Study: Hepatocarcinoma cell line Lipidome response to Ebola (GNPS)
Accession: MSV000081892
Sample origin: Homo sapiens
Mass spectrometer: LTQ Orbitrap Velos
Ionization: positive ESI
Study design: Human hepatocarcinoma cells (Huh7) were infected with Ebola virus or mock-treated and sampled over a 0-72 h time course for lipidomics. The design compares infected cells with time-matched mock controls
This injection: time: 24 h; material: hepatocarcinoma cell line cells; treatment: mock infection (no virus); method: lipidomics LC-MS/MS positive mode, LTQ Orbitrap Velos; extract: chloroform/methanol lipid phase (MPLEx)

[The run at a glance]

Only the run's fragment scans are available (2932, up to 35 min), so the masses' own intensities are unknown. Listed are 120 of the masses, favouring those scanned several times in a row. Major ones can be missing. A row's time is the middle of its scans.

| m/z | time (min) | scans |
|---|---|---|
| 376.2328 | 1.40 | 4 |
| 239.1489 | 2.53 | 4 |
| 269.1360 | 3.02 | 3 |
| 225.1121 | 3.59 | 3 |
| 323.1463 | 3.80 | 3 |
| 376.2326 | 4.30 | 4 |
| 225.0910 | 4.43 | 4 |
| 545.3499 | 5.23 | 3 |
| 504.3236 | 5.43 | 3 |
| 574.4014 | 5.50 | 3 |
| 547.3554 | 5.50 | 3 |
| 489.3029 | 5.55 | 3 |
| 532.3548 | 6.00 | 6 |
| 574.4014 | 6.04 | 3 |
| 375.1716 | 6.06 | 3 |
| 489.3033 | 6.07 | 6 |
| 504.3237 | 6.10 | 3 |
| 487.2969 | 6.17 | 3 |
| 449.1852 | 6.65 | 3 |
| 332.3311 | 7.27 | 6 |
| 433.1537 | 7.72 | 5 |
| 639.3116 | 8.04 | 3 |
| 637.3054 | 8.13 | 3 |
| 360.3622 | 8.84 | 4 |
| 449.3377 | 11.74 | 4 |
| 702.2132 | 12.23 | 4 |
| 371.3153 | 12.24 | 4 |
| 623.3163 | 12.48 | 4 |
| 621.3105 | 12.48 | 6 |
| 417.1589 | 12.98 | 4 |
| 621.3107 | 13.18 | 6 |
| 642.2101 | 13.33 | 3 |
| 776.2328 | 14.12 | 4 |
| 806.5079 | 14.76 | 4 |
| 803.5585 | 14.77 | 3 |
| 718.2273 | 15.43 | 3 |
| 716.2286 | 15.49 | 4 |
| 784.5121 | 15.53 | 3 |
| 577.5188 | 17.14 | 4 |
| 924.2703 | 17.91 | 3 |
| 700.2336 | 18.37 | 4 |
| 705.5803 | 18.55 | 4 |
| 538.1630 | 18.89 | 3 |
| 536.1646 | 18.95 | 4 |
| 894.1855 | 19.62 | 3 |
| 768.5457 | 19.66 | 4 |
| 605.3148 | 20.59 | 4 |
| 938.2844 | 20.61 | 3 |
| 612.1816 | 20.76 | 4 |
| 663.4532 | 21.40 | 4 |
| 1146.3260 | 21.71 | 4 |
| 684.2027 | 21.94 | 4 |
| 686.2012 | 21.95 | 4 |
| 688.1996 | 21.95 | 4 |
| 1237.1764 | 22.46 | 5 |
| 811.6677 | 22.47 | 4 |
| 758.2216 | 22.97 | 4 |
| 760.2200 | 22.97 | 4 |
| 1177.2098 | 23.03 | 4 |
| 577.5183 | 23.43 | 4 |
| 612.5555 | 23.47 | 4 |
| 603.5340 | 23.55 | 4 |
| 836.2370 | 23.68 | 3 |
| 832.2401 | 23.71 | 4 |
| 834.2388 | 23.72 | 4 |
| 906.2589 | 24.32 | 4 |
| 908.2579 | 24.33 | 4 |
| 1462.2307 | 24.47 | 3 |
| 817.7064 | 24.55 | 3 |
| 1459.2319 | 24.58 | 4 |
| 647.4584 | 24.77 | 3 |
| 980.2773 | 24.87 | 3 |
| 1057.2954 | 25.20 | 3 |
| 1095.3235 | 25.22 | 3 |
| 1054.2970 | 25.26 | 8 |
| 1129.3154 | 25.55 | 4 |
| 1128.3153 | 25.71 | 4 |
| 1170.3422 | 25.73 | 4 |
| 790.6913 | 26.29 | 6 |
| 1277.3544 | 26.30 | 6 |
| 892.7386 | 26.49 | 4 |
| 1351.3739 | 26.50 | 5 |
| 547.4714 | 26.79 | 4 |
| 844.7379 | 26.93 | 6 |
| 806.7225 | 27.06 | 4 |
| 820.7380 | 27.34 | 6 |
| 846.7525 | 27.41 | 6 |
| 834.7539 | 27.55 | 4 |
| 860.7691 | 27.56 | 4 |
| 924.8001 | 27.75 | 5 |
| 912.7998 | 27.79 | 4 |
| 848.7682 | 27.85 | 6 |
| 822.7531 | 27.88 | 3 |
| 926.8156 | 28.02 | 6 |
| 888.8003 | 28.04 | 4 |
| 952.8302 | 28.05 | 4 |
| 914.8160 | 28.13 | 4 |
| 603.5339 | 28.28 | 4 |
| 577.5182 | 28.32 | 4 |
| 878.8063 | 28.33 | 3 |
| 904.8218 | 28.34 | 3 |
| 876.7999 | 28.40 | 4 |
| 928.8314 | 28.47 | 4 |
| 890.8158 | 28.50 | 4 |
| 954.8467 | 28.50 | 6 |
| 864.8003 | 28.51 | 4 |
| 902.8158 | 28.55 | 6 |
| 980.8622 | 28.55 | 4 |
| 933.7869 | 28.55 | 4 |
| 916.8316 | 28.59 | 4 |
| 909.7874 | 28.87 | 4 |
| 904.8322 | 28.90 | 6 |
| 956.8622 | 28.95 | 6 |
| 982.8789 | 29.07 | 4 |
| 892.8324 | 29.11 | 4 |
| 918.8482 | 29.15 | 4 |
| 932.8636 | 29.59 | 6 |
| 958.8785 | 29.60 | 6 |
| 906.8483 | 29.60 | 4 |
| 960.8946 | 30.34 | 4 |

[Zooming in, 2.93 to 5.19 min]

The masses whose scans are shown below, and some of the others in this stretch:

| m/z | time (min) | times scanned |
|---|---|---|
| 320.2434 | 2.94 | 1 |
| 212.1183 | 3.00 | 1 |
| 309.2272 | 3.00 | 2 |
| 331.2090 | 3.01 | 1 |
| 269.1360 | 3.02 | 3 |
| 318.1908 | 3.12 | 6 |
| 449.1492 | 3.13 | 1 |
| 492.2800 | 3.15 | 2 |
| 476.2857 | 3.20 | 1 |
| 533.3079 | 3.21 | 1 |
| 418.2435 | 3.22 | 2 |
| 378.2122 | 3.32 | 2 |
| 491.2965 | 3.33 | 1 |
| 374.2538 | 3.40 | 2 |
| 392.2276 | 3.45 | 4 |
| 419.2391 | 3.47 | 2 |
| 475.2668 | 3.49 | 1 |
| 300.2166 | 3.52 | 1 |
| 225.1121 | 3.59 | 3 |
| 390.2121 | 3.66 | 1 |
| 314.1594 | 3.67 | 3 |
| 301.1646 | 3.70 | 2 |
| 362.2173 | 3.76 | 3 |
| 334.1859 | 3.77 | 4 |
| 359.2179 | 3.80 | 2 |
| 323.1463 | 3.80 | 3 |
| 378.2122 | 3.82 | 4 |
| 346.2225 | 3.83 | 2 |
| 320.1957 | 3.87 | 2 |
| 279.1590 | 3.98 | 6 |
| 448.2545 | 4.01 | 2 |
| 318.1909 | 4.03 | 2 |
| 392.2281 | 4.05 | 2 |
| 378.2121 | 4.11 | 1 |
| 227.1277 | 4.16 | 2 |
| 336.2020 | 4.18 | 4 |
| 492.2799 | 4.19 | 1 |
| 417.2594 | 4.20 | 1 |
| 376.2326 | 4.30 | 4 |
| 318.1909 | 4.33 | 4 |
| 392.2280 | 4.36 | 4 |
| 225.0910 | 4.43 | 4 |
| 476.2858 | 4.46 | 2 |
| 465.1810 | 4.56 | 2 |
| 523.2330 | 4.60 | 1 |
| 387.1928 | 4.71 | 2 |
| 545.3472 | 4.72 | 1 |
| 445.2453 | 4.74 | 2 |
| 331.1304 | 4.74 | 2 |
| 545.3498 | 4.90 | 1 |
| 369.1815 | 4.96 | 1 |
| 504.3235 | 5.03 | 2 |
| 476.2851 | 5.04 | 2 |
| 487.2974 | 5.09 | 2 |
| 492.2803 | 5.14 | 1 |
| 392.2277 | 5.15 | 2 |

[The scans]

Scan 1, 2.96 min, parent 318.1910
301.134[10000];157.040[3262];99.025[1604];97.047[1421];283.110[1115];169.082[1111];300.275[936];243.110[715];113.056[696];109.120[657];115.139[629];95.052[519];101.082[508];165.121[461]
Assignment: Ion formula C15H28NO6+; adduct and structure open. A better scan would help confirm this. Much of the strong signal is not assigned to this ion.

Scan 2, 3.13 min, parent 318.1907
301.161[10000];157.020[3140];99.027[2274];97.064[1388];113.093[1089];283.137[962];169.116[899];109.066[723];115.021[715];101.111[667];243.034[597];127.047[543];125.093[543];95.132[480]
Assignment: Ion formula C15H28NO6+; adduct and structure open. A better scan would help confirm this.

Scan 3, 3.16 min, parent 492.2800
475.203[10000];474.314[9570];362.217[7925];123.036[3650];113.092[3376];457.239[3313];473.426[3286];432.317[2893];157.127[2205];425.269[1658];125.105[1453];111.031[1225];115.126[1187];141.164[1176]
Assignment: Ion formula C23H42NO10+; adduct and structure open. A better scan would help confirm this. Much of the strong signal is not assigned to this ion.

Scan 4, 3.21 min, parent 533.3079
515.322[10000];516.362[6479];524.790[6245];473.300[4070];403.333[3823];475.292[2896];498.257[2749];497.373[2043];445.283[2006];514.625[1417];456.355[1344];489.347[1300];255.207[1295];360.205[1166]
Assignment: Best ion formula, uncertain: C28H46NaO8+. A better scan would help confirm this. Much of the strong signal is not assigned to this ion.

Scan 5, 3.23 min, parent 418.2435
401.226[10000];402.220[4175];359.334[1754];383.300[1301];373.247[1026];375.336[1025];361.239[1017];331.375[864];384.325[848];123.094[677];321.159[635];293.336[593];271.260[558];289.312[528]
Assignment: Best ion formula, uncertain: C20H36NO8+. A better scan would help confirm this. Much of the strong signal is not assigned to this ion.

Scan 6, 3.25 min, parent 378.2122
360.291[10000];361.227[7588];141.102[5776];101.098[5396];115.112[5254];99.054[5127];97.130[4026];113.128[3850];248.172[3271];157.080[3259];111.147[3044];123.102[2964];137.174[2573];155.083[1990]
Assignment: Small ions: 141.102 C7H13N2O+, 115.112 C7H15O+. Formula: undetermined. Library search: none.

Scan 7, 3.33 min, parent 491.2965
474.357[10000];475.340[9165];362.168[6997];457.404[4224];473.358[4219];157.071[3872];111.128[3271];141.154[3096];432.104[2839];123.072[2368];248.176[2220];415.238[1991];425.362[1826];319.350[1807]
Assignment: Formula: undetermined. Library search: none.

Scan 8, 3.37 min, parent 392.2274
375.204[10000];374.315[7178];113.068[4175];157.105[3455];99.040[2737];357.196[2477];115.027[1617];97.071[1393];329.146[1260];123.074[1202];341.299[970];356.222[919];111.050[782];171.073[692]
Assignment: Best ion formula, uncertain: C18H34NO8+. A better scan would help confirm this.

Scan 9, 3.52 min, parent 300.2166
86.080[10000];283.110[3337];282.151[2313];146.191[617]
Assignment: Ion formula C16H30NO4+; adduct and structure open. A better scan would help confirm this.

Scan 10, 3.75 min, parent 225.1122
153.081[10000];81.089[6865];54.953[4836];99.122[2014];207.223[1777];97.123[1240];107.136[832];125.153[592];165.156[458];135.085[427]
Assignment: Best ion formula, uncertain: C12H17O4+. A better scan would help confirm this. Much of the strong signal is not assigned to this ion.

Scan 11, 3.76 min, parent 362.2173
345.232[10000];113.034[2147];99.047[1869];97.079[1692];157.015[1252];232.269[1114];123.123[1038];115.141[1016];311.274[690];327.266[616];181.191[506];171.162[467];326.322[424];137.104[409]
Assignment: Ion formula C17H32NO7+; adduct and structure open. A better scan would help confirm this. Much of the strong signal is not assigned to this ion.

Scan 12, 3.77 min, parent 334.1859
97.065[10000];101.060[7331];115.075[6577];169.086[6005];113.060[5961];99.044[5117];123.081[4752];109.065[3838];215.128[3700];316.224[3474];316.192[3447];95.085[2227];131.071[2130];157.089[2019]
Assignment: Ion formula C15H28NO7+; adduct and structure open. A better scan would help confirm this.
Annotated peaks:
95.085 = C7H11+
97.065 = C6H9O+
99.044 = C5H7O2+
101.060 = C5H9O2+
109.065 = C7H9O+
113.060 = C6H9O2+
115.075 = C6H11O2+
123.081 = C8H11O+
131.071 = C6H11O3+
157.089 = C11H11N+•
169.086 = C9H13O3+ (C6H15NO4 lost)
215.128 = C11H19O4+ (C4H9NO3 lost)

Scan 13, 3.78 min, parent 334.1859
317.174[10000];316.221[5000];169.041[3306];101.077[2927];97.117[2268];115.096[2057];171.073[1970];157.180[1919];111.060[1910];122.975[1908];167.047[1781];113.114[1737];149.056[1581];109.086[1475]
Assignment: Ion formula C15H28NO7+; adduct and structure open. A better scan would help confirm this. Much of the strong signal is not assigned to this ion.

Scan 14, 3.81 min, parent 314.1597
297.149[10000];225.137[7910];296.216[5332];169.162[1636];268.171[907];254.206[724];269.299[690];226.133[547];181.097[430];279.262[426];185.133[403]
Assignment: Best ion formula, uncertain: C15H24NO6+. A better scan would help confirm this. Much of the strong signal is not assigned to this ion.

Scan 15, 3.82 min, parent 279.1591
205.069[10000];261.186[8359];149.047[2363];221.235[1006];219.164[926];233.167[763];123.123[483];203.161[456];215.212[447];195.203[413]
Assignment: Ion formula C16H23O4+; adduct and structure open. A better scan would help confirm this. Much of the strong signal is not assigned to this ion.

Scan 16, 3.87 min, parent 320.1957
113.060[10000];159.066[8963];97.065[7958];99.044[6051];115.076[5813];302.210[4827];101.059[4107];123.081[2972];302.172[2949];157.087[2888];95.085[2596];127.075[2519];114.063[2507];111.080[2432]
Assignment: Small ions: 157.087 C8H13O3+, 127.075 C7H11O2+, 115.076 C6H11O2+, 113.060 C6H9O2+, 111.080 C7H11O+, 101.059 C5H9O2+, 99.044 C5H7O2+, 97.065 C6H9O+, 95.085 C7H11+. Formula: undetermined. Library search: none.

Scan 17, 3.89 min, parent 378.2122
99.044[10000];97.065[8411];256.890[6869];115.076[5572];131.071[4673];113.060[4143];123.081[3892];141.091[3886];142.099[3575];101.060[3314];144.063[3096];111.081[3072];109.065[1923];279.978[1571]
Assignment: Best ion formula, uncertain: C17H32NO8+. The call may need more than this one scan.
Annotated peaks:
97.065 = C6H9O+
99.044 = C5H7O2+
101.060 = C5H9O2+
109.065 = C7H9O+
111.081 = C7H11O+
113.060 = C6H9O2+
115.076 = C6H11O2+
123.081 = C8H11O+
131.071 = C6H11O3+
141.091 = C8H13O2+

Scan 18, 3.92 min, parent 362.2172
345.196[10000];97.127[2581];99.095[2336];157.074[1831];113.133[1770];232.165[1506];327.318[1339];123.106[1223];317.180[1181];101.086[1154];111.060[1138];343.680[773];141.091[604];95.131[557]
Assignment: Ion formula C17H32NO7+; adduct and structure open. A better scan would help confirm this. Much of the strong signal is not assigned to this ion.

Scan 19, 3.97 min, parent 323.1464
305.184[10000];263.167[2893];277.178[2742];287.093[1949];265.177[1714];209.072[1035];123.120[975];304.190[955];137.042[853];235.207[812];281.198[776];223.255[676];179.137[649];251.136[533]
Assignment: Ion formula C15H24NaO6+; adduct and structure open. This ion alone may not settle the call. Much of the strong signal is not assigned to this ion.

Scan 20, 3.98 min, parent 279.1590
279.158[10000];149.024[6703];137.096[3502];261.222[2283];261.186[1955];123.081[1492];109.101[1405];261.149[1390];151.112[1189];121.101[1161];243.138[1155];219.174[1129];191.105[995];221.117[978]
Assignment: C16H23O4+; most likely C16H22O4 as [M+H]+. No structure assigned.
Annotated peaks:
109.101 = C8H13+ (C8H10O4 lost)
121.101 = C9H13+ (C7H10O4 lost)
123.081 = C8H11O+ (C8H12O3 lost)
137.096 = C9H13O+ (C7H10O3 lost)
149.024 = C8H5O3+ (C8H18O lost)
151.112 = C10H15O+ (C6H8O3 lost)
221.117 = C13H17O3+ (C3H6O lost)
243.138 = C16H19O2+ (2 H2O lost)
261.149 = C16H21O3+ (H2O lost)
279.158 = C16H23O4+ (precursor)

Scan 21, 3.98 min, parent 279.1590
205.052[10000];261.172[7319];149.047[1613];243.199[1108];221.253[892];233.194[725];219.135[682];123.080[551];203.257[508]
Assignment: Ion formula C16H23O4+; adduct and structure open. A better scan would help confirm this. Much of the strong signal is not assigned to this ion.

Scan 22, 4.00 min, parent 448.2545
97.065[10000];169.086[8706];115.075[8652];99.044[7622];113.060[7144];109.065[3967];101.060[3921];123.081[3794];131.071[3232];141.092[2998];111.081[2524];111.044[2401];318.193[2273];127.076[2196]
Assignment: Best ion formula, uncertain: C21H38NO9+.
Annotated peaks:
97.065 = C6H9O+
99.044 = C5H7O2+
101.060 = C5H9O2+
109.065 = C7H9O+
111.044 = C6H7O2+
111.081 = C7H11O+
113.060 = C6H9O2+
115.075 = C6H11O2+
123.081 = C8H11O+
127.076 = C7H11O2+
131.071 = C6H11O3+
141.092 = C8H13O2+
169.086 = C9H13O3+

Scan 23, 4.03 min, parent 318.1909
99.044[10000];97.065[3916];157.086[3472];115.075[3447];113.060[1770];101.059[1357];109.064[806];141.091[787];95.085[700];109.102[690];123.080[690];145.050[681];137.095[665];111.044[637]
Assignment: C15H28NO6+; most likely C15H24O6 as [M+NH4]+. No structure assigned.
Candidates for C15H24O6 [M+NH4]+, with the chance of each:
CC=COC1C(C2COC(C)(C)O2)OC2OC(C)(C)OC21 (11%)
none of these (89%)
Annotated peaks:
95.085 = C7H11+
97.065 = C6H9O+
99.044 = C5H7O2+
101.059 = C5H9O2+
109.064 = C7H9O+
109.102 = C8H13+
111.044 = C6H7O2+
113.060 = C6H9O2+
115.075 = C6H11O2+
123.080 = C8H11O+ (C7H17NO5 lost)
137.095 = C9H13O+ (C6H15NO5 lost)
141.091 = C8H13O2+ (C7H15NO4 lost)
145.050 = C6H9O4+ (C9H19NO2 lost)
157.086 = C8H13O3+ (C7H15NO3 lost)

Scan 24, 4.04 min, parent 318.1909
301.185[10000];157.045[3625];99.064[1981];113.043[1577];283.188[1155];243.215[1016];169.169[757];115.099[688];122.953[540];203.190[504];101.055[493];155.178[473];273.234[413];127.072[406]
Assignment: Ion formula C15H28NO6+; adduct and structure open. A better scan would help confirm this. Much of the strong signal is not assigned to this ion.

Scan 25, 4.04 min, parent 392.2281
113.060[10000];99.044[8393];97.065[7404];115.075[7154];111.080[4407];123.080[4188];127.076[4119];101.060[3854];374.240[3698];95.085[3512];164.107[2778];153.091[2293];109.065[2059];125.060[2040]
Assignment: Best ion formula, uncertain: C18H34NO8+.
Annotated peaks:
95.085 = C7H11+
97.065 = C6H9O+
99.044 = C5H7O2+
101.060 = C5H9O2+
109.065 = C7H9O+
111.080 = C7H11O+
113.060 = C6H9O2+
115.075 = C6H11O2+
123.080 = C8H11O+
125.060 = C7H9O2+
127.076 = C7H11O2+
153.091 = C9H13O2+
164.107 = C10H14NO+

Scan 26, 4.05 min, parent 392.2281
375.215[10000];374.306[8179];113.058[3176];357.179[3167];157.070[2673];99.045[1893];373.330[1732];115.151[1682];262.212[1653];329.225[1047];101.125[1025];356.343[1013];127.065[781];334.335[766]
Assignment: Best ion formula, uncertain: C18H34NO8+. A better scan would help confirm this. Much of the strong signal is not assigned to this ion.

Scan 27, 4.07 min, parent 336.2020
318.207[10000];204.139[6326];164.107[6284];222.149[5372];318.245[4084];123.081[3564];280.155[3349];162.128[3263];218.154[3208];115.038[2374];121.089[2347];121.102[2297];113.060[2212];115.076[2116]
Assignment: Small ions: 123.081 C8H11O+, 121.102 C9H13+, 115.076 C6H11O2+, 113.060 C6H9O2+. Formula: undetermined. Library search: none.

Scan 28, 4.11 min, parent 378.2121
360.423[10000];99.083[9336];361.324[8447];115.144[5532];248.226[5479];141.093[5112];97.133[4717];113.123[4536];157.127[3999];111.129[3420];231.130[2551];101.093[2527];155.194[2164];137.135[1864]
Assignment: Formula: undetermined. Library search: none.

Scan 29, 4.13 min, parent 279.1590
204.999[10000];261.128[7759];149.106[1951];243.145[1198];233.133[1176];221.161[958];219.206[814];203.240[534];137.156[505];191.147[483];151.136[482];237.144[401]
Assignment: Ion formula C16H23O4+; adduct and structure open. A better scan would help confirm this. Much of the strong signal is not assigned to this ion.

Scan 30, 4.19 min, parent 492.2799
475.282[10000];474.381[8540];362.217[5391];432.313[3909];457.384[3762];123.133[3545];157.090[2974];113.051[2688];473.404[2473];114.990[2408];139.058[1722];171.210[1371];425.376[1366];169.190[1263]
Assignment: Ion formula C23H42NO10+; adduct and structure open. A better scan would help confirm this. Much of the strong signal is not assigned to this ion.

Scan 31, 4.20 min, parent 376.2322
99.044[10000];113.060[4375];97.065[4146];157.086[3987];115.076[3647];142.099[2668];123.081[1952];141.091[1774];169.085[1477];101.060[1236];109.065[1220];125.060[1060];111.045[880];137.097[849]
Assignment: Best ion formula, uncertain: C18H34NO7+. A better scan would help confirm this.
Annotated peaks:
97.065 = C6H9O+
99.044 = C5H7O2+
101.060 = C5H9O2+
109.065 = C7H9O+
111.045 = C6H7O2+
113.060 = C6H9O2+
115.076 = C6H11O2+
123.081 = C8H11O+
125.060 = C7H9O2+
137.097 = C9H13O+
141.091 = C8H13O2+
157.086 = C8H13O3+
169.085 = C9H13O3+

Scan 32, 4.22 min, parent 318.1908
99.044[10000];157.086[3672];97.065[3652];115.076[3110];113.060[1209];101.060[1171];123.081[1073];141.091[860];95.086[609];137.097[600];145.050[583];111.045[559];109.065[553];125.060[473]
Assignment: C15H28NO6+; most likely C15H24O6 as [M+NH4]+. No structure assigned.
Candidates for C15H24O6 [M+NH4]+, with the chance of each:
CC=COC1C(C2COC(C)(C)O2)OC2OC(C)(C)OC21 (11%)
none of these (89%)
Annotated peaks:
95.086 = C7H11+
97.065 = C6H9O+
99.044 = C5H7O2+
101.060 = C5H9O2+
109.065 = C7H9O+
111.045 = C6H7O2+
113.060 = C6H9O2+
115.076 = C6H11O2+
123.081 = C8H11O+ (C7H17NO5 lost)
125.060 = C7H9O2+ (C8H19NO4 lost)
137.097 = C9H13O+ (C6H15NO5 lost)
141.091 = C8H13O2+ (C7H15NO4 lost)
145.050 = C6H9O4+ (C9H19NO2 lost)
157.086 = C8H13O3+ (C7H15NO3 lost)

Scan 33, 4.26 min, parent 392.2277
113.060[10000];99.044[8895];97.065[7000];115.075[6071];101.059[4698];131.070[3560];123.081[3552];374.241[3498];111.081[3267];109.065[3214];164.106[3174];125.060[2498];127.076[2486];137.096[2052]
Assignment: Best ion formula, uncertain: C18H34NO8+. A better scan would help confirm this.
Annotated peaks:
97.065 = C6H9O+
99.044 = C5H7O2+
101.059 = C5H9O2+
109.065 = C7H9O+
111.081 = C7H11O+
113.060 = C6H9O2+
115.075 = C6H11O2+
123.081 = C8H11O+
125.060 = C7H9O2+
127.076 = C7H11O2+
131.070 = C6H11O3+
137.096 = C9H13O+

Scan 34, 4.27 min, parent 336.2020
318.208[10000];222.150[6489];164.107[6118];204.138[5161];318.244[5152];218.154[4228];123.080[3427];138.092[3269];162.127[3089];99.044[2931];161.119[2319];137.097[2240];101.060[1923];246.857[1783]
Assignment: Small ions: 123.080 C8H11O+, 101.060 C5H9O2+, 99.044 C5H7O2+. Formula: undetermined. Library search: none.

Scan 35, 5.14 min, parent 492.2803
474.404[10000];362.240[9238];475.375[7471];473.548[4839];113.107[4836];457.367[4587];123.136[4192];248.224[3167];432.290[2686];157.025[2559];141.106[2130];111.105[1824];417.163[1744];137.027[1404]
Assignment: Ion formula C23H42NO10+; adduct and structure open. A better scan would help confirm this. Much of the strong signal is not assigned to this ion.

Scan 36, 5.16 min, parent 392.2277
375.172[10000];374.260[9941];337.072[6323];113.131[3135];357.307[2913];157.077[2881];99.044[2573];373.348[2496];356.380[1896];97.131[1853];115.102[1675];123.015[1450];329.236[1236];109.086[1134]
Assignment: Best ion formula, uncertain: C18H34NO8+. A better scan would help confirm this. Much of the strong signal is not assigned to this ion.

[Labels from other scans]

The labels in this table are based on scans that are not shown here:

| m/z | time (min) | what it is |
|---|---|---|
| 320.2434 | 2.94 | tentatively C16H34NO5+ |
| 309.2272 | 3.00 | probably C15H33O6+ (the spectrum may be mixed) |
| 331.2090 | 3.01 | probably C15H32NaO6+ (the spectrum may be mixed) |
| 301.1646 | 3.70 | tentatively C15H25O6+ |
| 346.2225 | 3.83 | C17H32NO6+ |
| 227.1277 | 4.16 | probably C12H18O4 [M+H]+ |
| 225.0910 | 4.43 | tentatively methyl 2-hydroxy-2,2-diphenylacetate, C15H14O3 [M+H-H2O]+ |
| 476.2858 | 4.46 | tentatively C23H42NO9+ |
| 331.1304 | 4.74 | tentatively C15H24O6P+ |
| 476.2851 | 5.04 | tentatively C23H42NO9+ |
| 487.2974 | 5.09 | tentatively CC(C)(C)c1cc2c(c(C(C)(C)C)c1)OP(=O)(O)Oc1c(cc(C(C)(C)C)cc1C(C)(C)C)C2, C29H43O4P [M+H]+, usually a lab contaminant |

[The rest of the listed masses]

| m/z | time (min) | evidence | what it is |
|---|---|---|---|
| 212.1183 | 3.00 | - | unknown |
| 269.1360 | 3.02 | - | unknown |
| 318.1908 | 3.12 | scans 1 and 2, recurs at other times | probably C15H28NO6+ (the spectrum may be mixed) (perhaps background, or a peak's tail) |
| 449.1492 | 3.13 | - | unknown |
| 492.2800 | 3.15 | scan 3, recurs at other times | probably C23H42NO10+ (the spectrum may be mixed) (perhaps background, or a peak's tail) |
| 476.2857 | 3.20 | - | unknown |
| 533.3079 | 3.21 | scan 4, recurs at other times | tentatively C28H46NaO8+ (the spectrum may be mixed) (perhaps background, or a peak's tail) |
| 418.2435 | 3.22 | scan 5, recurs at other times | tentatively C20H36NO8+ (the spectrum may be mixed) (perhaps background, or a peak's tail) |
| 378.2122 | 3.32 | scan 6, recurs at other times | unknown (perhaps background, or a peak's tail) |
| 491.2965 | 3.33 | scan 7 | unknown |
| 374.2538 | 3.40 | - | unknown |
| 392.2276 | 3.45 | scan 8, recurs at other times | tentatively C18H34NO8+ (perhaps background, or a peak's tail) |
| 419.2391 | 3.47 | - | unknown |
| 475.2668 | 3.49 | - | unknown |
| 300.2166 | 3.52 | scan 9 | probably C16H30NO4+ |
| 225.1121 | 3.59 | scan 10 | tentatively C12H17O4+ (the spectrum may be mixed) |
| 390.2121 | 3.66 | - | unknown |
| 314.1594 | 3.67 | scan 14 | tentatively C15H24NO6+ (the spectrum may be mixed) |
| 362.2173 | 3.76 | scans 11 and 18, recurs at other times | probably C17H32NO7+ (the spectrum may be mixed) (perhaps background, or a peak's tail) |
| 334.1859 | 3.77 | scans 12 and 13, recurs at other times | probably C15H28NO7+ (perhaps background, or a peak's tail) |
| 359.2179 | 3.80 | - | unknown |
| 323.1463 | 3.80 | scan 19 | probably C15H24NaO6+ (the spectrum may be mixed) |
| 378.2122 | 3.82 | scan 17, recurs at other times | tentatively C17H32NO8+ (perhaps background, or a peak's tail) |
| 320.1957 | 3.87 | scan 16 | unknown |
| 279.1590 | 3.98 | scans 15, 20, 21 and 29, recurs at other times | probably C16H22O4 [M+H]+ (perhaps background, or a peak's tail) |
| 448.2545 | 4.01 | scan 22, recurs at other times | tentatively C21H38NO9+ (perhaps background, or a peak's tail) |
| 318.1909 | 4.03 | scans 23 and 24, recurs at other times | probably C15H24O6 [M+NH4]+ (perhaps background, or a peak's tail) |
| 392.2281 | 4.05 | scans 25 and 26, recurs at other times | tentatively C18H34NO8+ (perhaps background, or a peak's tail) |
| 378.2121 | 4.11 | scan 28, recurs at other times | unknown (perhaps background, or a peak's tail) |
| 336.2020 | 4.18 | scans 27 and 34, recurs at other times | unknown (perhaps background, or a peak's tail) |
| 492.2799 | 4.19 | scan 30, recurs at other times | probably C23H42NO10+ (the spectrum may be mixed) (perhaps background, or a peak's tail) |
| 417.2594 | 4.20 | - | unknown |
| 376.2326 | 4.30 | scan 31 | tentatively C18H34NO7+ |
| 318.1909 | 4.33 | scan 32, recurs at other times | probably C15H24O6 [M+NH4]+ (perhaps background, or a peak's tail) |
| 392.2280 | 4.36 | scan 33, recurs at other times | tentatively C18H34NO8+ (perhaps background, or a peak's tail) |
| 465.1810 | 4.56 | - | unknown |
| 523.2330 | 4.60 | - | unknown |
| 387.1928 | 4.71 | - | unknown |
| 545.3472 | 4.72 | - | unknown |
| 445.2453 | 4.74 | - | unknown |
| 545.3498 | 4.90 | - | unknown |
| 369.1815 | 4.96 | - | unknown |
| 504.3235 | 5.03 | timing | probably [M+NH4]+ of the molecule that gives 487.2974 (C29H43O4P), usually a lab contaminant |
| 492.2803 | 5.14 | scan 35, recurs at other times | probably C23H42NO10+ (the spectrum may be mixed) (perhaps background, or a peak's tail) |
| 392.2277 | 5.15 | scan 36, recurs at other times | tentatively C18H34NO8+ (the spectrum may be mixed) (perhaps background, or a peak's tail) |

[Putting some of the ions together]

- At 5.09 min, 2 masses probably come from one molecule, tentatively CC(C)(C)c1cc2c(c(C(C)(C)C)c1)OP(=O)(O)Oc1c(cc(C(C)(C)C)cc1C(C)(C)C)C2 (C29H43O4P), usually a lab contaminant: 487.2974 [M+H]+ and 504.3235 [M+NH4]+.